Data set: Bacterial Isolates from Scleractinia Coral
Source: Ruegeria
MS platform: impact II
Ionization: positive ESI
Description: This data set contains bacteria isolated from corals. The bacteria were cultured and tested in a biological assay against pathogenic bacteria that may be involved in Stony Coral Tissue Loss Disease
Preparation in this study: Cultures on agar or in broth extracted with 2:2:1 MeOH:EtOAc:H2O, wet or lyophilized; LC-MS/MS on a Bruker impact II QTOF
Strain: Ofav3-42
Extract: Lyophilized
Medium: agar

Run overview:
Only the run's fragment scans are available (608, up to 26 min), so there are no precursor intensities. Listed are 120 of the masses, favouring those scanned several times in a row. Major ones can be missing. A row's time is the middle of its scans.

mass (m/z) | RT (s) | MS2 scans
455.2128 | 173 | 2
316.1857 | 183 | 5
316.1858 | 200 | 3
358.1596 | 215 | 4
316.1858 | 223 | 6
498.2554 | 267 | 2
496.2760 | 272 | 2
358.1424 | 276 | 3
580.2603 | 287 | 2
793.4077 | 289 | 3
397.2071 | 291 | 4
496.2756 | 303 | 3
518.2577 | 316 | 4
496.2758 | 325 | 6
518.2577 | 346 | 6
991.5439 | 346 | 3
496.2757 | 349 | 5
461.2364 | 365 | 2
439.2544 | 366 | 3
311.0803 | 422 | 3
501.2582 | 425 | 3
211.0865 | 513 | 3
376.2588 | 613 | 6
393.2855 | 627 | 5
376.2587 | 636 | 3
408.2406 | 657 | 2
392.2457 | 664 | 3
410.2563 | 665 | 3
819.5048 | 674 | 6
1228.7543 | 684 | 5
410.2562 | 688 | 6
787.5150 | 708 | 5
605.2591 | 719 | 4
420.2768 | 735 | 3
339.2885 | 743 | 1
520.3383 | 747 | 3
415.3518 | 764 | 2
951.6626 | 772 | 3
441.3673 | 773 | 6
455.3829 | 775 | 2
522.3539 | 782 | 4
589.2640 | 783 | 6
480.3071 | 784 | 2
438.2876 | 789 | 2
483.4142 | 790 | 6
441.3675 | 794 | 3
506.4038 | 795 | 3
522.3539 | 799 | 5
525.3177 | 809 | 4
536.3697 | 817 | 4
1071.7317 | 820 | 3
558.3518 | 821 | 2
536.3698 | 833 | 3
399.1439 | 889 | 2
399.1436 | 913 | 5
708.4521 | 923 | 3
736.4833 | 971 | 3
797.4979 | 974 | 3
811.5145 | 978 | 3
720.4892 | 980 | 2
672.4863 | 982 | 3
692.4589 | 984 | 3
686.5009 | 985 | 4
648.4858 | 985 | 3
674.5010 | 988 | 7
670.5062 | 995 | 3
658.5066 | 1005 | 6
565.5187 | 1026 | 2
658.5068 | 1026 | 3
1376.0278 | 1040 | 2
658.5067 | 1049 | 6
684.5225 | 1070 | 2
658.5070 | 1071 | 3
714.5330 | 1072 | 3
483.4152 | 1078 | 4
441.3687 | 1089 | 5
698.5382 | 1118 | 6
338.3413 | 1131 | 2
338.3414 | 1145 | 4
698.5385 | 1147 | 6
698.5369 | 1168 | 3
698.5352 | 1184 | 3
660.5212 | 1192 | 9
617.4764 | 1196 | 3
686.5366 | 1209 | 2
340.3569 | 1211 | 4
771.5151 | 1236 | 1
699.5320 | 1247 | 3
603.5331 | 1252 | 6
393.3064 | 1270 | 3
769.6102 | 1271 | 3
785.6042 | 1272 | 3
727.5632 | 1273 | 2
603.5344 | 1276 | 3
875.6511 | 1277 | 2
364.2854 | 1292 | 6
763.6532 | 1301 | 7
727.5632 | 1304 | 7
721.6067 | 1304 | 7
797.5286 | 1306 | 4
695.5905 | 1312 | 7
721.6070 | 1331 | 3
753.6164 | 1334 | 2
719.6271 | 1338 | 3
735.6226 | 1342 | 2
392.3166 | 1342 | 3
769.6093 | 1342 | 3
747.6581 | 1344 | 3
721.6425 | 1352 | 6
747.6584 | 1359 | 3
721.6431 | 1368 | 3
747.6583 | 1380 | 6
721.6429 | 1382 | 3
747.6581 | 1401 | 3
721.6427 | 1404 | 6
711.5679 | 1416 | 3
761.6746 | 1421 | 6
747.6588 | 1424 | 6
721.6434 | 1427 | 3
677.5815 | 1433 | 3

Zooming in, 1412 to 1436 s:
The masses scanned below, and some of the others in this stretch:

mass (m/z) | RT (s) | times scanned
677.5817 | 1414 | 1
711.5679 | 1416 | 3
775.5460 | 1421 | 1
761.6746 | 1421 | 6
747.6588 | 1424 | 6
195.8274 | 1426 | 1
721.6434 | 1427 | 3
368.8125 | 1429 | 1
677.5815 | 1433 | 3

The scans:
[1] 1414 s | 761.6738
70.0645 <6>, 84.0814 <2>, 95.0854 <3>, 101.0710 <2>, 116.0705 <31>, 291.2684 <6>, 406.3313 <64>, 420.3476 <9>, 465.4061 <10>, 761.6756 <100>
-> Small ions: 116.0705 C5H10NO2+, 70.0645 C4H8N+. Formula: undetermined. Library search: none.

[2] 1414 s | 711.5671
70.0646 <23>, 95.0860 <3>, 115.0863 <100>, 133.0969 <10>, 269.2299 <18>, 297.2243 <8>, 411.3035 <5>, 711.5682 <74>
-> Ion formula probably C44H75N2O5+.
Peak formulas, by exact mass:
- 711.5682 C44H75N2O5+ (precursor)
- 133.0969 C5H13N2O2+
- 115.0863 C5H11N2O+
- 70.0646 C4H8N+

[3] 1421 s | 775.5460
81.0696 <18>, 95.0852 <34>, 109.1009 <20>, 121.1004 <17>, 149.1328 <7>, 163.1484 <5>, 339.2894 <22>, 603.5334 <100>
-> Ion formula probably C42H80O10P+.
Peak formulas, by exact mass:
- 603.5334 C39H71O4+
- 339.2894 C21H39O3+
- 163.1484 C12H19+
- 149.1328 C11H17+
- 121.1004 C9H13+
- 109.1009 C8H13+
- 95.0852 C7H11+
- 81.0696 C6H9+

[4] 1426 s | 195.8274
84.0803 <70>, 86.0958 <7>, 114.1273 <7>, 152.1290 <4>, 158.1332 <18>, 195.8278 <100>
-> Formula: undetermined. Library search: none.

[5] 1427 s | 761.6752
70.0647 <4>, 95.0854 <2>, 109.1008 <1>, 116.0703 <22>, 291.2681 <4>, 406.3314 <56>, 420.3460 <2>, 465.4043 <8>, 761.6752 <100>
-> Small ions: 116.0703 C5H10NO2+, 70.0647 C4H8N+. Formula: undetermined. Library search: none.

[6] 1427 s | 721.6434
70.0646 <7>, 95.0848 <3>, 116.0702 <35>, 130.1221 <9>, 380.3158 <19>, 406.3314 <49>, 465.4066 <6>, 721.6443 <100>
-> Small ions: 116.0702 C5H10NO2+, 95.0848 C7H11+, 70.0646 C4H8N+. Ranked ion formulas (unconfirmed): C44H85N2O5+ 0.20. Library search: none.

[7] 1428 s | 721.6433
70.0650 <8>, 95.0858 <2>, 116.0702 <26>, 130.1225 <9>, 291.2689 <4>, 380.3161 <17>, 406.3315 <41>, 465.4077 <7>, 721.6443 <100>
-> Small ions: 116.0702 C5H10NO2+, 70.0650 C4H8N+. Ranked ion formulas (unconfirmed): C44H85N2O5+ 0.20. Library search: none.

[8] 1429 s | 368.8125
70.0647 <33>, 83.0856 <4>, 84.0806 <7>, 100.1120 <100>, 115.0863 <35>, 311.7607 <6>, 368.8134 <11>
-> Small ions: 115.0863 C5H11N2O+, 100.1120 C6H14N+, 84.0806 C5H10N+, 70.0647 C4H8N+. Formula: undetermined. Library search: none.

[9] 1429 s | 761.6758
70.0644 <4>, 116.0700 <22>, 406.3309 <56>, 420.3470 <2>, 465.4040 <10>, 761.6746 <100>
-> Small ions: 116.0700 C5H10NO2+, 70.0644 C4H8N+. Formula: undetermined. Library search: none.

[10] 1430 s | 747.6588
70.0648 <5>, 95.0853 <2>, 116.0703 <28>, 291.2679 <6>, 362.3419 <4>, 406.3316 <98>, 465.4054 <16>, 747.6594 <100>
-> Small ions: 116.0703 C5H10NO2+, 70.0648 C4H8N+. Ranked ion formulas (unconfirmed): C46H87N2O5+ 0.11. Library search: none.

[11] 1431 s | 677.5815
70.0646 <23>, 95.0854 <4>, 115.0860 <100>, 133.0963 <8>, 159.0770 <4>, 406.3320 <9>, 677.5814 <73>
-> Ion C41H77N2O5+, likely [M+H]+ of C41H76N2O5; structure open.
Peak formulas, by exact mass:
- 677.5814 C41H77N2O5+ (precursor)
- 406.3320 C25H44NO3+
- 133.0963 C5H13N2O2+
- 115.0860 C5H11N2O+
- 70.0646 C4H8N+
Candidates for C41H76N2O5 [M+H]+, with the chance of each:
- CCCCCCCCC=CCCCCCCCC(=O)OC(C=CCCCCCCCC)CCCCCCC(=O)NC(CCCN)C(=O)O 0.18
- CCCCCC=CCC=CCCCCCCCC(=O)OC(CCCCCCCCC)CCCCCCCC(=O)NC(CCCN)C(=O)O 0.06
- CCCCCC=CCC=CCCCCCCCCCC(=O)OC(CCCCCCCC)CCCCCCC(=O)NC(CCCN)C(=O)O 0.04
- CCCCCCC=CCC=CCCCCCCCC(=O)OC(CCCCCCCC)CCCCCCCC(=O)NC(CCCN)C(=O)O 0.04
- CCCCCCC=CCC=CCCCCCCCCCC(=O)OC(CCCCCCC)CCCCCCC(=O)NC(CCCN)C(=O)O 0.04
- not listed 0.64

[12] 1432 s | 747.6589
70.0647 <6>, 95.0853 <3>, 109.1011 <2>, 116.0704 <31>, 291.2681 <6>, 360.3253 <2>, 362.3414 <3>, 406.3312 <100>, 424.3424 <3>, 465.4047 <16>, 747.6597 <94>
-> Small ions: 116.0704 C5H10NO2+, 70.0647 C4H8N+. Ranked ion formulas (unconfirmed): C46H87N2O5+ 0.12. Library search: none.

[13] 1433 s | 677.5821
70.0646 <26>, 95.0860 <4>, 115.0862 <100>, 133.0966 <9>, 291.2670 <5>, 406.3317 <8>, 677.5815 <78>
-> Ion C41H77N2O5+, likely [M+H]+ of C41H76N2O5; structure open.
Peak formulas, by exact mass:
- 677.5815 C41H77N2O5+ (precursor)
- 406.3317 C25H44NO3+
- 291.2670 C20H35O+
- 133.0966 C5H13N2O2+
- 115.0862 C5H11N2O+
- 70.0646 C4H8N+
Candidates for C41H76N2O5 [M+H]+, with the chance of each:
- CCCCCCCCC=CCCCCCCCC(=O)OC(C=CCCCCCCCC)CCCCCCC(=O)NC(CCCN)C(=O)O 0.18
- CCCCCC=CCC=CCCCCCCCC(=O)OC(CCCCCCCCC)CCCCCCCC(=O)NC(CCCN)C(=O)O 0.06
- CCCCCC=CCC=CCCCCCCCCCC(=O)OC(CCCCCCCC)CCCCCCC(=O)NC(CCCN)C(=O)O 0.04
- CCCCCCC=CCC=CCCCCCCCC(=O)OC(CCCCCCCC)CCCCCCCC(=O)NC(CCCN)C(=O)O 0.04
- CCCCCCC=CCC=CCCCCCCCCCC(=O)OC(CCCCCCC)CCCCCCC(=O)NC(CCCN)C(=O)O 0.04
- not listed 0.64

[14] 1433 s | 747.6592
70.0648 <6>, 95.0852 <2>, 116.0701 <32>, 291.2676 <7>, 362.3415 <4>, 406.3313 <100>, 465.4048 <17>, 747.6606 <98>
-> Small ions: 116.0701 C5H10NO2+, 70.0648 C4H8N+. Ranked ion formulas (unconfirmed): C46H87N2O5+ 0.13. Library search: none.

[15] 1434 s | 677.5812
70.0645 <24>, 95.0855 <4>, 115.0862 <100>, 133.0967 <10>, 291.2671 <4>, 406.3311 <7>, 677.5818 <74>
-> Ion C41H77N2O5+, likely [M+H]+ of C41H76N2O5; structure open.
Peak formulas, by exact mass:
- 677.5818 C41H77N2O5+ (precursor)
- 406.3311 C25H44NO3+
- 291.2671 C20H35O+
- 133.0967 C5H13N2O2+
- 115.0862 C5H11N2O+
- 95.0855 C7H11+
- 70.0645 C4H8N+
Candidates for C41H76N2O5 [M+H]+, with the chance of each:
- CCCCCCCCC=CCCCCCCCC(=O)OC(C=CCCCCCCCC)CCCCCCC(=O)NC(CCCN)C(=O)O 0.18
- CCCCCC=CCC=CCCCCCCCC(=O)OC(CCCCCCCCC)CCCCCCCC(=O)NC(CCCN)C(=O)O 0.06
- CCCCCC=CCC=CCCCCCCCCCC(=O)OC(CCCCCCCC)CCCCCCC(=O)NC(CCCN)C(=O)O 0.04
- CCCCCCC=CCC=CCCCCCCCC(=O)OC(CCCCCCCC)CCCCCCCC(=O)NC(CCCN)C(=O)O 0.04
- CCCCCCC=CCC=CCCCCCCCCCC(=O)OC(CCCCCCC)CCCCCCC(=O)NC(CCCN)C(=O)O 0.04
- not listed 0.64

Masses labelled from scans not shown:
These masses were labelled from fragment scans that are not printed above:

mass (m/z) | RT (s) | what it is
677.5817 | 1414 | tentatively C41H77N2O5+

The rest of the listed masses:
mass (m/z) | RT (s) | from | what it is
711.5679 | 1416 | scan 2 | tentatively C44H75N2O5+
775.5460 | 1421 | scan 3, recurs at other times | tentatively C42H80O10P+ (perhaps background, or a peak's tail)
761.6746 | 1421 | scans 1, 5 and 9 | unknown
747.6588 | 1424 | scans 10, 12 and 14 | unknown
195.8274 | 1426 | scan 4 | unknown
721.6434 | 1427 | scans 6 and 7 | unknown
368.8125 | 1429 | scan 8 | unknown
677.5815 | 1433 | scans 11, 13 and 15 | probably C41H76N2O5 [M+H]+